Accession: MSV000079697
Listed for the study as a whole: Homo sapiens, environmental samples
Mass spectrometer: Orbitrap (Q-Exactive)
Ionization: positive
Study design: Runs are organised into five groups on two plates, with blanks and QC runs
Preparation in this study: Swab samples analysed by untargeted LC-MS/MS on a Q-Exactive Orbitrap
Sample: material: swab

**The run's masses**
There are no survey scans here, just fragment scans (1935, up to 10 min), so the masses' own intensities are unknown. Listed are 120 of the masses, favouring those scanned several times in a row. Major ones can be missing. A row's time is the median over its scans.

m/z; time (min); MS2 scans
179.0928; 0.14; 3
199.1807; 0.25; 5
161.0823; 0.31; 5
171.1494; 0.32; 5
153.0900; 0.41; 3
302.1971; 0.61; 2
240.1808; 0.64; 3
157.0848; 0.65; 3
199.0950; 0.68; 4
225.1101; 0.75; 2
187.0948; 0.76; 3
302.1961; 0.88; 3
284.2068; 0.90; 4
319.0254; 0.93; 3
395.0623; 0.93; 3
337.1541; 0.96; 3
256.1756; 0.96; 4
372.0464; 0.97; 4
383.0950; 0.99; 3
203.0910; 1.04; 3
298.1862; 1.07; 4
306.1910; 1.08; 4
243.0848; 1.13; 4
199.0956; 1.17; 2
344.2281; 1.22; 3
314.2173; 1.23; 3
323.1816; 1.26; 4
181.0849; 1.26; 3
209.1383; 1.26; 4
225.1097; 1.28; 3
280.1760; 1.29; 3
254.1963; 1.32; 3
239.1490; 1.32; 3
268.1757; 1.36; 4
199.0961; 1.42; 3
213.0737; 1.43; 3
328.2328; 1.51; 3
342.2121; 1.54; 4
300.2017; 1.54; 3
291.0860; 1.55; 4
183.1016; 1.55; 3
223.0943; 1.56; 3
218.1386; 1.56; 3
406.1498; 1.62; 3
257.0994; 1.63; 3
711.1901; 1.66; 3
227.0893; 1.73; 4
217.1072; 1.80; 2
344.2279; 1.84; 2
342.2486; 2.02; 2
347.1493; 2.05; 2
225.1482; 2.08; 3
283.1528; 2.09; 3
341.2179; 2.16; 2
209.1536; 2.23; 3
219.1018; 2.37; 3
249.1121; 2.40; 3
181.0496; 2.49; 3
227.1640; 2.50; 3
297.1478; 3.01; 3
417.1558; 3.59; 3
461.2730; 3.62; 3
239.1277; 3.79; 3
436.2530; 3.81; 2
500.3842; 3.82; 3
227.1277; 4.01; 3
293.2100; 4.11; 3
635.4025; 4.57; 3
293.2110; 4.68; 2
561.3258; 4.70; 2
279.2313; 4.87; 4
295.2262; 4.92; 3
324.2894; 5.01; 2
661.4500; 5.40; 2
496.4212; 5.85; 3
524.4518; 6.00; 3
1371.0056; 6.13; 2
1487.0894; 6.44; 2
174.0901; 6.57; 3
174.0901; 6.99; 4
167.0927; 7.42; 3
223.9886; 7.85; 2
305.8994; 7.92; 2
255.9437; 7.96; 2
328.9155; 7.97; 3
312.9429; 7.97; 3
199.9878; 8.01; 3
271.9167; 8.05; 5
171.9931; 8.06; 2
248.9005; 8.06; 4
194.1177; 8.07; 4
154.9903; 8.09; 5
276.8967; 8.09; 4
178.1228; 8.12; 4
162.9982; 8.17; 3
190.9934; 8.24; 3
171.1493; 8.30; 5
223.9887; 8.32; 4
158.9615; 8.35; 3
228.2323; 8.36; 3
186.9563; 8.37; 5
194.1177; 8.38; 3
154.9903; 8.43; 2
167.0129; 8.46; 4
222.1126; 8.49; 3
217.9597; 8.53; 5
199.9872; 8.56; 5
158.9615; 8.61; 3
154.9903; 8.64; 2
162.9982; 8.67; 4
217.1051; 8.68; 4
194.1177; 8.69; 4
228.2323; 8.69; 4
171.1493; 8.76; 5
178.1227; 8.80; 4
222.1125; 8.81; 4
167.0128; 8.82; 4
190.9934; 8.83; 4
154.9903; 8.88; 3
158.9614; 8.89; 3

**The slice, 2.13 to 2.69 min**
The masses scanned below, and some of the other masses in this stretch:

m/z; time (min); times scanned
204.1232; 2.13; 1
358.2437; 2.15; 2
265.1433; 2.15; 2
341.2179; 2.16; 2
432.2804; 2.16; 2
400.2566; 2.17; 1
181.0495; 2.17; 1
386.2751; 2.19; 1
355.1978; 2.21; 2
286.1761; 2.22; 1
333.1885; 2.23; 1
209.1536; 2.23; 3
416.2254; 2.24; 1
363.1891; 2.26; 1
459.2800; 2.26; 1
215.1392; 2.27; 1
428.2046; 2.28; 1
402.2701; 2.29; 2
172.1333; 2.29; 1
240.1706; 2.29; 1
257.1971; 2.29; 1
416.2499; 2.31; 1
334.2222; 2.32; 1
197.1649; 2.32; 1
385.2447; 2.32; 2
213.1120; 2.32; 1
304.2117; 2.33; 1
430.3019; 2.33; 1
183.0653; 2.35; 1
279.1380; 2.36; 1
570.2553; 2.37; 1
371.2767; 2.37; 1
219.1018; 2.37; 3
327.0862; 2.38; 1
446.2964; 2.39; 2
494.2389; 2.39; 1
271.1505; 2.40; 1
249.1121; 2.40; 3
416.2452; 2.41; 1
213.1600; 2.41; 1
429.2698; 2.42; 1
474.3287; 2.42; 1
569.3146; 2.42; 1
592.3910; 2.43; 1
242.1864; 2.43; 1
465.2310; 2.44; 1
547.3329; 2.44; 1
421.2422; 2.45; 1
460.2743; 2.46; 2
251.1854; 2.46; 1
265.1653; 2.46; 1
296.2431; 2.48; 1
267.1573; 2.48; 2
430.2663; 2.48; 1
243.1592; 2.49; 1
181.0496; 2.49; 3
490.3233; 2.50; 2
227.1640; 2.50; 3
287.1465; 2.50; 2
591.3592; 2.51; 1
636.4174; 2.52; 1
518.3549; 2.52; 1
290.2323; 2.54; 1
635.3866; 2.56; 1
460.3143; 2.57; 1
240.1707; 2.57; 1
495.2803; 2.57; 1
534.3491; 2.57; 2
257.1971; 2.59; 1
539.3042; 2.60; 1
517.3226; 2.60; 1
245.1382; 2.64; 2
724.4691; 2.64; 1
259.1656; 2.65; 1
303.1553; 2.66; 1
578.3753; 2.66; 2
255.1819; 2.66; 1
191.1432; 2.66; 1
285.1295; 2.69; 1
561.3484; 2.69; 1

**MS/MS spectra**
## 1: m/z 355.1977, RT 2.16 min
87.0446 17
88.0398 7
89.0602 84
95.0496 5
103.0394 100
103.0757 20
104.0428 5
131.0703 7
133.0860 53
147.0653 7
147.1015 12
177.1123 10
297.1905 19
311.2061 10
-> Ion C15H31O9+, likely [M+H]+ of C15H30O9; structure open. Confidence 0.98.
Peak formulas, by exact mass:
  87.0446 C4H7O2+
  89.0602 C4H9O2+
  95.0496 C6H7O+
  103.0394 C4H7O3+
  103.0757 C5H11O2+
  131.0703 C6H11O3+
  147.0653 C6H11O4+
  147.1015 C7H15O3+
  297.1905 C13H29O7+ (loss of C2H2O2)
  311.2061 C14H31O7+ (loss of CO2)

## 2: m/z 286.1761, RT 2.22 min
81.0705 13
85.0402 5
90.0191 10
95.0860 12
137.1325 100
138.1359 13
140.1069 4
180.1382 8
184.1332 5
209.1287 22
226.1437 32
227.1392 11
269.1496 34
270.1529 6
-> Ion formula probably C13H24N3O4+. Confidence 0.81.
Peak formulas, by exact mass:
  81.0705 C6H9+
  85.0402 C3H5N2O+
  90.0191 C2H4NO3+ (loss of C11H20N2O)
  95.0860 C7H11+ (loss of C6H13N3O4)
  137.1325 C10H17+ (loss of C3H7N3O4)
  140.1069 C8H14NO+ (loss of C5H10N2O3)
  180.1382 C11H18NO+ (loss of C2H6N2O3)
  184.1332 C10H18NO2+ (loss of C3H6N2O2)
  209.1287 C11H17N2O2+ (loss of C2H7NO2)
  226.1437 C12H20NO3+ (loss of CH4N2O)
  227.1392 C11H19N2O3+ (loss of C2H5NO)
  269.1496 C13H21N2O4+ (loss of NH3)

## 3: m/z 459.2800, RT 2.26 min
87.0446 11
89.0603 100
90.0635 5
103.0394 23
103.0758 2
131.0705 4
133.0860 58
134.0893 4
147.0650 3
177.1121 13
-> Composition C20H43O11+; not identified further. Confidence 0.98. Class: Organooxygen compounds.
Peak formulas, by exact mass:
  87.0446 C4H7O2+
  89.0603 C4H9O2+
  103.0394 C4H7O3+

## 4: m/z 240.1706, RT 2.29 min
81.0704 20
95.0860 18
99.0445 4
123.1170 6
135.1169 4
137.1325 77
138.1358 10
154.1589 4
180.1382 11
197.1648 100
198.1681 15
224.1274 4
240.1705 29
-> Ion C12H22N3O2+, likely [M+H]+ of C12H21N3O2; structure open. Confidence 0.95.
Peak formulas, by exact mass:
  81.0704 C6H9+ (loss of C6H13N3O2)
  95.0860 C7H11+ (loss of C5H11N3O2)
  99.0445 C5H7O2+ (loss of C7H15N3)
  123.1170 C9H15+ (loss of C3H7N3O2)
  137.1325 C10H17+ (loss of C2H5N3O2)
  180.1382 C11H18NO+ (loss of CH4N2O)
  197.1648 C11H21N2O+ (loss of HNCO)
  240.1705 C12H22N3O2+ precursor
Candidates, with the chance of each:
  0.18 (5-isocyanato-1,3,3-trimethylcyclohexyl)methylurea, CC1(C)CC(N=C=O)CC(C)(CNC(N)=O)C1 as [M+H]+
  0.05 [3-(isocyanatomethyl)-3,5,5-trimethylcyclohexyl]urea, CC1(C)CC(NC(N)=O)CC(C)(CN=C=O)C1 as [M+H]+
  0.04 Isophorone diisocyanate, CC1(C)CC(N=C=O)CC(C)(CN=C=O)C1 as [M+NH4]+
  0.73 not listed

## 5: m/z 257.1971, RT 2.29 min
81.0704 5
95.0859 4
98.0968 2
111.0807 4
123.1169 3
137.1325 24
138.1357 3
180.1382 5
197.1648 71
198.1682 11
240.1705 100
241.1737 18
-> Tentatively [3-[(carbamoylamino)methyl]-3,5,5-trimethylcyclohexyl]urea, CC1(C)CC(NC(N)=O)CC(C)(CNC(N)=O)C1 (C12H24N4O2, [M+H]+). Confidence 0.67.
Peak formulas, by exact mass:
  81.0704 C6H9+ (loss of C6H16N4O2)
  137.1325 C10H17+ (loss of C2H8N4O2)
  180.1382 C11H18NO+ (loss of CH7N3O)
  197.1648 C11H21N2O+ (loss of CH4N2O)
  240.1705 C12H22N3O2+ (loss of NH3)
Candidates for C12H24N4O2 [M+H]+, with the chance of each:
  0.67 [3-[(carbamoylamino)methyl]-3,5,5-trimethylcyclohexyl]urea, CC1(C)CC(NC(N)=O)CC(C)(CNC(N)=O)C1
  0.33 not listed

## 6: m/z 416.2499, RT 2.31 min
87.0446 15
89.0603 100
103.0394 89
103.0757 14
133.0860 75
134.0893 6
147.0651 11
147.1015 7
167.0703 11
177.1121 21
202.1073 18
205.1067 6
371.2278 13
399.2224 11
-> Ion C17H38NO10+, likely [M+NH4]+ of C17H34O10; structure open. Confidence 0.90.
Peak formulas, by exact mass:
  87.0446 C4H7O2+
  89.0603 C4H9O2+
  103.0394 C4H7O3+
  103.0757 C5H11O2+
  147.0651 C6H11O4+
  147.1015 C7H15O3+
  167.0703 C9H11O3+
  202.1073 C9H16NO4+
  205.1067 C9H17O5+
  371.2278 C16H35O9+ (loss of CH3NO)
  399.2224 C17H35O10+ (loss of NH3)
Candidates for C17H34O10 [M+NH4]+, with the chance of each:
  0.37 COC(=O)COCCOCCOCCOCCOCCOCCOCCO
  0.07 O=C(O)CCOCCOCCOCCOCCOCCOCCOCCO
  0.56 not listed

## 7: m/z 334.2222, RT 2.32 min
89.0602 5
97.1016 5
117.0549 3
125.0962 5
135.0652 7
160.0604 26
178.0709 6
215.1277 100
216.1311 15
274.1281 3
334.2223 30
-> Ion C16H32NO6+, likely [M+H]+ of C16H31NO6; structure open. This scan alone may not settle the call. Confidence 0.90.
Peak formulas, by exact mass:
  89.0602 C4H9O2+
  97.1016 C7H13+
  125.0962 C8H13O+
  135.0652 C5H11O4+ (loss of C11H21NO2)
  160.0604 C6H10NO4+ (loss of C10H22O2)
  178.0709 C6H12NO5+ (loss of C10H20O)
  215.1277 C11H19O4+ (loss of C5H13NO2)
  334.2223 C16H32NO6+ precursor
Candidates for C16H31NO6 [M+H]+, with the chance of each:
  0.12 O=C(O)CNC(=O)CCCCCCCC(O)C(O)CCCCO (in silico)
  0.88 not listed

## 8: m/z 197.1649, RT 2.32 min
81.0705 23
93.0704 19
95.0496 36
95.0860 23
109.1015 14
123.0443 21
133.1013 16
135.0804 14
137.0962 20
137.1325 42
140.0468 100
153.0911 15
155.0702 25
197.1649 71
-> Ion C11H21N2O+, likely [M+H]+ of C11H20N2O; structure open. This scan alone may not settle the call. Confidence 0.72.
Peak formulas, by exact mass:
  81.0705 C6H9+ (loss of C5H12N2O)
  93.0704 C7H9+ (loss of C4H12N2O)
  95.0496 C6H7O+ (loss of C5H14N2)
  95.0860 C7H11+ (loss of C4H10N2O)
  109.1015 C8H13+ (loss of C3H8N2O)
  137.0962 C9H13O+ (loss of C2H8N2)
  137.1325 C10H17+ (loss of CH4N2O)
  197.1649 C11H21N2O+ precursor

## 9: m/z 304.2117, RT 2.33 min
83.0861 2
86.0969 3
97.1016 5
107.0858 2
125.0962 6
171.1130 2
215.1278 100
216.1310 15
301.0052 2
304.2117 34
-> Ion C15H30NO5+, likely [M]+ of C15H30NO5; structure open. Confidence 0.78.
Peak formulas, by exact mass:
  97.1016 C7H13+
  125.0962 C8H13O+ (loss of C7H17NO4)
  215.1278 C11H19O4+ (loss of C4H11NO)
  304.2117 C15H30NO5+ precursor
Candidates for C15H30NO5 [M]+, with the chance of each:
  0.18 C[N+](C)(CCO)CCOC(=O)CCCCCCCC(=O)O (in silico)
  0.82 not listed

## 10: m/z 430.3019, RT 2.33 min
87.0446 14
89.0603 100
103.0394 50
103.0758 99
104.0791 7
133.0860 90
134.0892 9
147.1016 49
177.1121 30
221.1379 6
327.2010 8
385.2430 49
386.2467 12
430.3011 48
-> Fragments with one fitting formula: 103.0758 C5H11O2+, 103.0394 C4H7O3+, 89.0603 C4H9O2+, 87.0446 C4H7O2+.

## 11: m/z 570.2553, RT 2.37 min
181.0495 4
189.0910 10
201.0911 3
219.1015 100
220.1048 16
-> Tentatively 5'-Methoxyisolariciresinol 3alpha-O-beta-glucopyranoside, COc1cc2c(cc1O)C(c1cc(OC)c(O)c(OC)c1)C(COC1OC(CO)C(O)C(O)C1O)C(CO)C2 or a related isomer (C27H36O12, [M+NH4]+). Confidence 0.53. Class: Lignan glycosides.
Peak formulas, by exact mass:
  181.0495 C9H9O4+
  189.0910 C12H13O2+
  219.1015 C13H15O3+
Candidates for C27H36O12 [M+NH4]+, with the chance of each:
  0.18 5'-Methoxyisolariciresinol 3alpha-O-beta-glucopyranoside, COc1cc2c(cc1O)C(c1cc(OC)c(O)c(OC)c1)C(COC1OC(CO)C(O)C(O)C1O)C(CO)C2
  0.13 Lyoniside, COc1cc(C2c3c(cc(OC)c(O)c3OC)CC(CO)C2COC2OCC(O)C(O)C2O)cc(OC)c1O
  0.69 not listed

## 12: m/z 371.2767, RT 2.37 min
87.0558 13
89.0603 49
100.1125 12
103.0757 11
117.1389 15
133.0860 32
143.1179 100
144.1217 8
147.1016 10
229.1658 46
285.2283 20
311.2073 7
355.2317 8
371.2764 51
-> Fragments with one fitting formula: 117.1389 C6H17N2+, 103.0757 C5H11O2+, 100.1125 C6H14N+, 89.0603 C4H9O2+, 87.0558 C3H7N2O+.

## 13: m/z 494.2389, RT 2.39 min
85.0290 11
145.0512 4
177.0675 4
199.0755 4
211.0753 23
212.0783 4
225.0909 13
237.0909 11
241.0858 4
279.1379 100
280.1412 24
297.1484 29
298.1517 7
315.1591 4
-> Ion C25H36NO9+, likely [M+NH4]+ of C25H32O9; structure open.

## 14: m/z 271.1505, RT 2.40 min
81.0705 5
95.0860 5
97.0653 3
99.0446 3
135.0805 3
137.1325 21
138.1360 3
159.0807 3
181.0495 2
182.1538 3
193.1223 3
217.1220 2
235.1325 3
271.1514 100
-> Ion formula probably C12H24NaO5+. This scan alone may not settle the call. Confidence 0.80.
Peak formulas, by exact mass:
  81.0705 C6H9+
  95.0860 C7H11+
  97.0653 C6H9O+
  99.0446 C5H7O2+
  135.0805 C9H11O+
  137.1325 C10H17+
  193.1223 C12H17O2+
  271.1514 C12H24NaO5+ precursor

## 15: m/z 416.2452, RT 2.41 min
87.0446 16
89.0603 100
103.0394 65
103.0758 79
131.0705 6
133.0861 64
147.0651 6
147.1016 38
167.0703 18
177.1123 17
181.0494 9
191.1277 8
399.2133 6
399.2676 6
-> Fragments with one fitting formula: 103.0758 C5H11O2+, 103.0394 C4H7O3+, 89.0603 C4H9O2+, 87.0446 C4H7O2+. Formula candidates: C21H38NO5S+, score 0.36; C24H34NO5+, score 0.12.

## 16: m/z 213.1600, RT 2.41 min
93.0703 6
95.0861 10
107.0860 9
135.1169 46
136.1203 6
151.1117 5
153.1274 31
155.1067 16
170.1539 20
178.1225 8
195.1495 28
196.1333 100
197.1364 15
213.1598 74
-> Composition C11H21N2O2+; not identified further. Confidence 0.93.
Peak formulas, by exact mass:
  93.0703 C7H9+ (loss of C4H12N2O2)
  95.0861 C7H11+ (loss of C4H10N2O2)
  107.0860 C8H11+ (loss of C3H10N2O2)
  135.1169 C10H15+ (loss of CH6N2O2)
  151.1117 C10H15O+ (loss of CH6N2O)
  153.1274 C10H17O+ (loss of CH4N2O)
  155.1067 C9H15O2+ (loss of C2H6N2)
  170.1539 C10H20NO+ (loss of HNCO)
  178.1225 C11H16NO+ (loss of H2O + NH3)
  195.1495 C11H19N2O+ (loss of H2O)
  196.1333 C11H18NO2+ (loss of NH3)
  213.1598 C11H21N2O2+ precursor

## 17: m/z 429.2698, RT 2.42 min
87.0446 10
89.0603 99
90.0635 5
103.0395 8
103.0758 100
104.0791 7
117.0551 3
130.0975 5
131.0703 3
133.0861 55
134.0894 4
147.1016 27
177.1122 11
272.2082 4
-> [M+H]+ of C19H40O10, probably nonaethylene glycol monomethyl ether, COCCOCCOCCOCCOCCOCCOCCOCCOCCO. Confidence 0.76. Class: Organooxygen compounds.
Peak formulas, by exact mass:
  87.0446 C4H7O2+
  89.0603 C4H9O2+
  103.0395 C4H7O3+
  103.0758 C5H11O2+ from *CCOCCOC
  147.1016 C7H15O3+ from *CCOCCOCCOC
Candidates for C19H40O10 [M+H]+, with the chance of each:
  0.76 nonaethylene glycol monomethyl ether, COCCOCCOCCOCCOCCOCCOCCOCCOCCO
  0.24 not listed

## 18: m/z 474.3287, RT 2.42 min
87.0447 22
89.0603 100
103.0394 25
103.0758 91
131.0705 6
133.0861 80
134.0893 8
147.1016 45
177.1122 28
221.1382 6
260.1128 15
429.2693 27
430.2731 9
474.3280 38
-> Fragments with one fitting formula: 103.0758 C5H11O2+, 103.0394 C4H7O3+, 89.0603 C4H9O2+, 87.0447 C4H7O2+.

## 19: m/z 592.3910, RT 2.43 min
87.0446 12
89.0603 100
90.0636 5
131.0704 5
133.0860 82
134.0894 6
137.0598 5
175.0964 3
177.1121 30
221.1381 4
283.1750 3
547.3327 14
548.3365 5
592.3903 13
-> Ion C26H58NO13+, likely [M+NH4]+ of C26H54O13; structure open. Confidence 0.77. Class: Organooxygen compounds.
Peak formulas, by exact mass:
  87.0446 C4H7O2+
  89.0603 C4H9O2+
  131.0704 C6H11O3+
  137.0598 C8H9O2+
  221.1381 C10H21O5+
  547.3327 C24H51O13+ (loss of C2H7N)
  592.3903 C26H58NO13+ precursor
Candidates for C26H54O13 [M+NH4]+, with the chance of each:
  0.43 CCOCCOCCOCCOCCOCCOCCOCCOCCOCCOCCOCCOCCO
  0.05 OCCOCCOCCOCCOCCOCCCCOCCOCCOCCOCCOCCOCCO
  0.52 not listed

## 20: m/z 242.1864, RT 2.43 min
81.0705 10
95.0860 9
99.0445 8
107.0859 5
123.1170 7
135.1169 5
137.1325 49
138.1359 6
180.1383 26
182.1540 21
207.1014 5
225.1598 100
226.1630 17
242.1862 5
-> Ion C12H24N3O2+, likely [M+NH4]+ of C12H20N2O2; structure open. Confidence 0.88.
Peak formulas, by exact mass:
  81.0705 C6H9+ (loss of C6H15N3O2)
  95.0860 C7H11+ (loss of C5H13N3O2)
  99.0445 C5H7O2+ (loss of C7H17N3)
  107.0859 C8H11+ (loss of C4H13N3O2)
  123.1170 C9H15+ (loss of C3H9N3O2)
  135.1169 C10H15+ (loss of C2H9N3O2)
  137.1325 C10H17+ (loss of C2H7N3O2)
  180.1383 C11H18NO+ (loss of CH6N2O)
  182.1540 C11H20NO+ (loss of CH4N2O)
  225.1598 C12H21N2O2+ (loss of NH3)
  242.1862 C12H24N3O2+ precursor
Candidates, with the chance of each:
  0.46 N-[(5-isocyanato-1,3,3-trimethylcyclohexyl)methyl]formamide, CC1(C)CC(N=C=O)CC(C)(CNC=O)C1 as [M+NH4]+
  0.05 CC1(C)CC(NC=O)CC(C)(CNC(N)=O)C1 as [M+H]+
  0.49 not listed

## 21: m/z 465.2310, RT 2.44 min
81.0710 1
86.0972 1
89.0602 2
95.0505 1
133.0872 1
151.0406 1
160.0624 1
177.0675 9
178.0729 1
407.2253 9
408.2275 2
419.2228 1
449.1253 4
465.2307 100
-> Fragments with one fitting formula: 89.0602 C4H9O2+, 86.0972 C5H12N+.

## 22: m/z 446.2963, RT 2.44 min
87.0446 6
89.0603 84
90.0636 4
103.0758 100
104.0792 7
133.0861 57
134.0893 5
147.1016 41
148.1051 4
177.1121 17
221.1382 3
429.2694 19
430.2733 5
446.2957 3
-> Elutes with scan 17, and the two masses fit one molecule, C19H40O10, as [M+H]+ there and [M+NH4]+ here. [M+NH4]+ of C19H40O10, probably nonaethylene glycol monomethyl ether, COCCOCCOCCOCCOCCOCCOCCOCCOCCO. Confidence 0.73. Class: Organooxygen compounds.
Peak formulas, by exact mass:
  87.0446 C4H7O2+
  89.0603 C4H9O2+
  103.0758 C5H11O2+ from *CCOCCOC
  147.1016 C7H15O3+ from *CCOCCOCCOC
  429.2694 C19H41O10+ (loss of NH3)
  446.2957 C19H44NO10+ precursor
Candidates for C19H40O10 [M+NH4]+, with the chance of each:
  0.73 nonaethylene glycol monomethyl ether, COCCOCCOCCOCCOCCOCCOCCOCCOCCO
  0.27 not listed

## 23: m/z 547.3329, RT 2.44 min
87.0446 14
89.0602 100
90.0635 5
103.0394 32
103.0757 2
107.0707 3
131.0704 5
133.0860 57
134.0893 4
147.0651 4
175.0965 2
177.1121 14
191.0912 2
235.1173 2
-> [M+H]+ of C24H50O13, probably dodecaethylene glycol, OCCOCCOCCOCCOCCOCCOCCOCCOCCOCCOCCOCCO. Confidence 0.82. Class: Organooxygen compounds.
Peak formulas, by exact mass:
  87.0446 C4H7O2+
  89.0602 C4H9O2+ from *CCOCCO
  103.0394 C4H7O3+
  131.0704 C6H11O3+
Candidates for C24H50O13 [M+H]+, with the chance of each:
  0.82 dodecaethylene glycol, OCCOCCOCCOCCOCCOCCOCCOCCOCCOCCOCCOCCO
  0.18 not listed

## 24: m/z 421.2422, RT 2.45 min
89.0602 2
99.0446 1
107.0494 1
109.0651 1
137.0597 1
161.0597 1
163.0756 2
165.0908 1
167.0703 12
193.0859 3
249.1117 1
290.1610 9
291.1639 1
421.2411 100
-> Ion C18H38NaO9+, likely [M+Na]+ of C18H38O9; structure open. Confidence 0.87. Class: Organooxygen compounds. Another ion of the same compound would help confirm this.
Peak formulas, by exact mass:
  89.0602 C4H9O2+
  99.0446 C5H7O2+
  107.0494 C7H7O+
  109.0651 C7H9O+
  137.0597 C8H9O2+
  161.0597 C10H9O2+
  163.0756 C10H11O2+
  165.0908 C10H13O2+
  167.0703 C9H11O3+
  193.0859 C11H13O3+
  421.2411 C18H38NaO9+ precursor

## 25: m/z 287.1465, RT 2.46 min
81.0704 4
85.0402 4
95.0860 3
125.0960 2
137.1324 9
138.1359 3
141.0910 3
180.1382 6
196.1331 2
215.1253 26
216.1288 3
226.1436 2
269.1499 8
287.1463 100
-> Ion C12H24NaO6+, likely [M+Na]+ of C12H24O6; structure open. Confidence 0.93.
Peak formulas, by exact mass:
  81.0704 C6H9+
  95.0860 C7H11+
  125.0960 C8H13O+
  137.1324 C10H17+
  141.0910 C8H13O2+
  215.1253 C9H20NaO4+ (loss of C3H4O2)
  287.1463 C12H24NaO6+ precursor

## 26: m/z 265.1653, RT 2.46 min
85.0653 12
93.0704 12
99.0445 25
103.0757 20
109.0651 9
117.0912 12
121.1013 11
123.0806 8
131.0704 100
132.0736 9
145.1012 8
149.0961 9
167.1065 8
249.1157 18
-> Appears at about the same time as scan 25, and the two masses fit one molecule, C12H24O6, as [M+Na]+ there and [M+H]+ here. The ion is then C12H25O6+.
Peak formulas, by exact mass:
  85.0653 C5H9O+ (loss of C7H16O5)
  93.0704 C7H9+
  99.0445 C5H7O2+
  103.0757 C5H11O2+ (loss of C7H14O4)
  109.0651 C7H9O+
  117.0912 C6H13O2+ (loss of C6H12O4)
  121.1013 C9H13+
  123.0806 C8H11O+
  131.0704 C6H11O3+ (loss of C6H14O3)
  145.1012 C11H13+
  149.0961 C10H13O+
  167.1065 C10H15O2+
Candidates for C12H24O6 [M+H]+, with the chance of each:
  0.09 CC(O)COC(C)COC(C)COC(C)C(=O)O (in silico)
  0.07 2-[2-(2-hydroxypropoxy)propoxy]propyl 2-hydroxypropanoate, CC(O)COC(C)COC(C)COC(=O)C(C)O
  0.03 18-Crown-6, C1COCCOCCOCCOCCOCCO1
  0.81 not listed

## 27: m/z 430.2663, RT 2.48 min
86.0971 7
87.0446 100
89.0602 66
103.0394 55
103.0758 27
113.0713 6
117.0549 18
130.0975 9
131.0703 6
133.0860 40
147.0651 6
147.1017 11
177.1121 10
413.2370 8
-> Tentatively CCOC(=O)COCCOCCOCCOCCOCCOCCOCCO (C18H36O10, [M+NH4]+). Confidence 0.65. Class: Carboxylic acids and derivatives.
Peak formulas, by exact mass:
  87.0446 C4H7O2+
  89.0602 C4H9O2+
  103.0394 C4H7O3+
  103.0758 C5H11O2+
  117.0549 C5H9O3+
  131.0703 C6H11O3+
  147.0651 C6H11O4+
  147.1017 C7H15O3+
  413.2370 C18H37O10+ (loss of NH3)
Candidates for C18H36O10 [M+NH4]+, with the chance of each:
  0.65 CCOC(=O)COCCOCCOCCOCCOCCOCCOCCO
  0.05 COC(=O)CCOCCOCCOCCOCCOCCOCCOCCO
  0.30 not listed

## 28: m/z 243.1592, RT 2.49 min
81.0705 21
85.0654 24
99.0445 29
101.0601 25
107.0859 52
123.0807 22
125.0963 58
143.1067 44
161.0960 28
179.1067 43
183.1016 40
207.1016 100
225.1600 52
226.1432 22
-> Ion C13H23O4+, likely [M+H]+ of C13H22O4; structure open. Confidence 0.88.
Peak formulas, by exact mass:
  81.0705 C6H9+ (loss of C7H14O4)
  85.0654 C5H9O+ (loss of C8H14O3)
  99.0445 C5H7O2+ (loss of C8H16O2)
  101.0601 C5H9O2+ (loss of C8H14O2)
  107.0859 C8H11+ (loss of C5H12O4)
  123.0807 C8H11O+ (loss of C5H12O3)
  125.0963 C8H13O+ (loss of C5H10O3)
  143.1067 C8H15O2+ (loss of C5H8O2)
  161.0960 C11H13O+
  179.1067 C11H15O2+
  183.1016 C10H15O3+ (loss of C3H8O)

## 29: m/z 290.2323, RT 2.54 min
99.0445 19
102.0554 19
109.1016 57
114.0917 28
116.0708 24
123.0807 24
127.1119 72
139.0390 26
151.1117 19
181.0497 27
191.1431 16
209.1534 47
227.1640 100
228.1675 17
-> Composition C15H32NO4+; not identified further. Confidence 0.96.
Peak formulas, by exact mass:
  99.0445 C5H7O2+
  109.1016 C8H13+
  123.0807 C8H11O+
  127.1119 C8H15O+ (loss of C7H17NO3)
  151.1117 C10H15O+
  191.1431 C13H19O+
  209.1534 C13H21O2+
  227.1640 C13H23O3+

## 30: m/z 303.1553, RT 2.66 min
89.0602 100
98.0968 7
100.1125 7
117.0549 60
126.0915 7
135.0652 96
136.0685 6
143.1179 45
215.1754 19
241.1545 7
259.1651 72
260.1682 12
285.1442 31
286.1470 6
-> Composition C13H23N2O6+; not identified further. Confidence 0.94.
Peak formulas, by exact mass:
  89.0602 C4H9O2+
  98.0968 C6H12N+
  100.1125 C6H14N+
  117.0549 C5H9O3+ (loss of C8H14N2O3)
  126.0915 C7H12NO+ (loss of C6H11NO5)
  135.0652 C5H11O4+ (loss of C8H12N2O2)
  143.1179 C7H15N2O+ (loss of C6H8O5)
  215.1754 C11H23N2O2+ (loss of C2O4)
  241.1545 C12H21N2O3+ (loss of CH2O3)
  259.1651 C12H23N2O4+ (loss of CO2)
  285.1442 C13H21N2O5+ (loss of H2O)

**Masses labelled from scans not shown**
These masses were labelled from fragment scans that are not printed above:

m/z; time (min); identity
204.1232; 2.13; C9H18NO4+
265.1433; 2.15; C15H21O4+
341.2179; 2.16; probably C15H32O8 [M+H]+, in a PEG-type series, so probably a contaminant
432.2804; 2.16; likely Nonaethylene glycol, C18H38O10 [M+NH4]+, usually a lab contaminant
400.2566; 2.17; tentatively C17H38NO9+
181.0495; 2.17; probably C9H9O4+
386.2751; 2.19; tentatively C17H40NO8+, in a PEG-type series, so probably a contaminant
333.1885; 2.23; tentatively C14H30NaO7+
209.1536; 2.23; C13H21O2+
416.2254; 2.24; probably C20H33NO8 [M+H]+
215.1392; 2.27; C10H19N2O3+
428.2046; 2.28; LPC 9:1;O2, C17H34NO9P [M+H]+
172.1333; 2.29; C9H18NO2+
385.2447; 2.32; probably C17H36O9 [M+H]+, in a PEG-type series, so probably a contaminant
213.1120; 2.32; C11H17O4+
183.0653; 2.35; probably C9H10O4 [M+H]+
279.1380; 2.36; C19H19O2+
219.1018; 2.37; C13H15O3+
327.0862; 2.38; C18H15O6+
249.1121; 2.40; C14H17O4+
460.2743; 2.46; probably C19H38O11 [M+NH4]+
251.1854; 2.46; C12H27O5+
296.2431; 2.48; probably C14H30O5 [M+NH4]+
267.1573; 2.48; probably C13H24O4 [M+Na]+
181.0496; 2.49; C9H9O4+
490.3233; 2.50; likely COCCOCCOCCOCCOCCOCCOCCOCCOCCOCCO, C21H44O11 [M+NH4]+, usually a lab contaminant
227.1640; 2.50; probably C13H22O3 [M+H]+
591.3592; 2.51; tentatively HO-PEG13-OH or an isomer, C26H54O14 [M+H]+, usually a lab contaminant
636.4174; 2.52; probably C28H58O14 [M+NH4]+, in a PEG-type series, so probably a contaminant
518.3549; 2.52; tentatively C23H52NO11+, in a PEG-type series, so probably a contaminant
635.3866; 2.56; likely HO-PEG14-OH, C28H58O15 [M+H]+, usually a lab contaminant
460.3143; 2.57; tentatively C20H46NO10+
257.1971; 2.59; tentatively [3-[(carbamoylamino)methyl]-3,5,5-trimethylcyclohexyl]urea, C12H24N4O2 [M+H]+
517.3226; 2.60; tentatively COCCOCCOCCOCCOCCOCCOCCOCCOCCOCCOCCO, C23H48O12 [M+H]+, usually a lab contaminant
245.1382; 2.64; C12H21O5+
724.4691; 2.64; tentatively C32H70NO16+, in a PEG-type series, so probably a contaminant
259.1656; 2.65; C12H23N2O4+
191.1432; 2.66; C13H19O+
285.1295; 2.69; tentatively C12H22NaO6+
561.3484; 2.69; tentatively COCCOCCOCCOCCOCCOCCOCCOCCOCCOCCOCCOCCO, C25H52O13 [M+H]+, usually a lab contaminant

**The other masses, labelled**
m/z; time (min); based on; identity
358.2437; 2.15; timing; probably [M+NH4]+ of the molecule that gives 341.2179 (C15H32O8), in a PEG-type series, so probably a contaminant
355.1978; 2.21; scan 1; probably C15H30O9 [M+H]+
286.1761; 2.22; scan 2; tentatively C13H24N3O4+
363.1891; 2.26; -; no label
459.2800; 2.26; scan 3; C20H43O11+, in a PEG-type series, so probably a contaminant
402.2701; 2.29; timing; probably [M+NH4]+ of the molecule that gives 385.2447 (C17H36O9), in a PEG-type series, so probably a contaminant
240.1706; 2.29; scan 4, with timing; probably [M+H-NH3]+ of the molecule that gives 257.1971 (C12H24N4O2)
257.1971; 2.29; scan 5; tentatively [3-[(carbamoylamino)methyl]-3,5,5-trimethylcyclohexyl]urea, C12H24N4O2 [M+H]+
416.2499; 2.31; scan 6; probably C17H34O10 [M+NH4]+
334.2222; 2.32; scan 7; probably C16H31NO6 [M+H]+
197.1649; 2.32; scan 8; probably C11H20N2O [M+H]+
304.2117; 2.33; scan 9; probably C15H30NO5 [M]+
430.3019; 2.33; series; probably an ethoxylated polymer, one of a series with steps of C2H4O
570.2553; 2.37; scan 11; tentatively 5'-Methoxyisolariciresinol 3alpha-O-beta-glucopyranoside or an isomer, C27H36O12 [M+NH4]+
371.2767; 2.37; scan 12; no label
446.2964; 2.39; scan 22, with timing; probably [M+NH4]+ of the molecule that gives 429.2698 (likely nonaethylene glycol monomethyl ether), usually a lab contaminant
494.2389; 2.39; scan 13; probably C25H32O9 [M+NH4]+
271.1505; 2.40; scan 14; tentatively C12H24NaO5+
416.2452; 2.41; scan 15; no label
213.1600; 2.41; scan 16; C11H21N2O2+
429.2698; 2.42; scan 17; likely nonaethylene glycol monomethyl ether, C19H40O10 [M+H]+, usually a lab contaminant
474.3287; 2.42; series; probably an ethoxylated polymer, one of a series with steps of C2H4O
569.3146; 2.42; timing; probably [M+Na]+ of the molecule that gives 547.3329 (likely dodecaethylene glycol), usually a lab contaminant
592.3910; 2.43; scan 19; probably C26H54O13 [M+NH4]+, in a PEG-type series, so probably a contaminant
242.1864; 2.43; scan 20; probably C12H20N2O2 [M+NH4]+
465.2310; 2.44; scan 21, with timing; probably [M+Na]+ of the molecule that gives 460.2743 (C19H38O11)
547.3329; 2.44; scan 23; likely dodecaethylene glycol, C24H50O13 [M+H]+, usually a lab contaminant
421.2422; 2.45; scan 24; probably C18H38O9 [M+Na]+
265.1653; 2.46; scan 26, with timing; probably [M+H]+ of the molecule that gives 287.1465 (C12H24O6)
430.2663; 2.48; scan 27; tentatively CCOC(=O)COCCOCCOCCOCCOCCOCCOCCO, C18H36O10 [M+NH4]+, usually a lab contaminant
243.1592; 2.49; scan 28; probably C13H22O4 [M+H]+
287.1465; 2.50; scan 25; probably C12H24O6 [M+Na]+
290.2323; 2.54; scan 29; C15H32NO4+
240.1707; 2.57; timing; probably [M+H-NH3]+ of the molecule that gives 257.1971 (C12H24N4O2)
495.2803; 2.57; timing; probably [M+Na]+ of the molecule that gives 490.3233 (likely COCCOCCOCCOCCOCCOCCOCCOCCOCCOCCO), usually a lab contaminant
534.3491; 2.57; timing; probably [M+NH4]+ of the molecule that gives 517.3226 (tentatively COCCOCCOCCOCCOCCOCCOCCOCCOCCOCCOCCO), usually a lab contaminant
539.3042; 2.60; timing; probably [M+Na]+ of the molecule that gives 517.3226 (tentatively COCCOCCOCCOCCOCCOCCOCCOCCOCCOCCOCCO), usually a lab contaminant
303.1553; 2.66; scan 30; C13H23N2O6+
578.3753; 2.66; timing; probably [M+NH4]+ of the molecule that gives 561.3484 (tentatively COCCOCCOCCOCCOCCOCCOCCOCCOCCOCCOCCOCCO), usually a lab contaminant
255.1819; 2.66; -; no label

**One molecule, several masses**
- At 2.16 min, 2 masses probably come from one molecule, C15H32O8, in a PEG-type series, so probably a contaminant: 341.2179 [M+H]+ and 358.2437 [M+NH4]+.
- At 2.29 min, 2 masses probably come from one molecule, tentatively [3-[(carbamoylamino)methyl]-3,5,5-trimethylcyclohexyl]urea (C12H24N4O2): 257.1971 [M+H]+ and 240.1706 [M+H-NH3]+.
- At 2.32 min, 2 masses probably come from one molecule, C17H36O9, in a PEG-type series, so probably a contaminant: 385.2447 [M+H]+ and 402.2701 [M+NH4]+.
- At 2.42 min, 2 masses probably come from one molecule, likely nonaethylene glycol monomethyl ether (C19H40O10), usually a lab contaminant: 429.2698 [M+H]+ and 446.2964 [M+NH4]+.
- At 2.44 min, 2 masses probably come from one molecule, likely dodecaethylene glycol (C24H50O13), usually a lab contaminant: 547.3329 [M+H]+ and 569.3146 [M+Na]+.
- At 2.46 min, 2 masses probably come from one molecule, C19H38O11: 460.2743 [M+NH4]+ and 465.2310 [M+Na]+.
- At 2.50 min, 2 masses probably come from one molecule, likely COCCOCCOCCOCCOCCOCCOCCOCCOCCOCCO (C21H44O11), usually a lab contaminant: 490.3233 [M+NH4]+ and 495.2803 [M+Na]+.
- At 2.50 min, 2 masses probably come from one molecule, C12H24O6: 287.1465 [M+Na]+ and 265.1653 [M+H]+.
- At 2.59 min, 2 masses probably come from one molecule, tentatively [3-[(carbamoylamino)methyl]-3,5,5-trimethylcyclohexyl]urea (C12H24N4O2): 257.1971 [M+H]+ and 240.1707 [M+H-NH3]+.
- At 2.60 min, 3 masses probably come from one molecule, tentatively COCCOCCOCCOCCOCCOCCOCCOCCOCCOCCOCCO (C23H48O12), usually a lab contaminant: 517.3226 [M+H]+, 539.3042 [M+Na]+ and 534.3491 [M+NH4]+.
- At 2.69 min, 2 masses probably come from one molecule, tentatively COCCOCCOCCOCCOCCOCCOCCOCCOCCOCCOCCOCCO (C25H52O13), usually a lab contaminant: 561.3484 [M+H]+ and 578.3753 [M+NH4]+.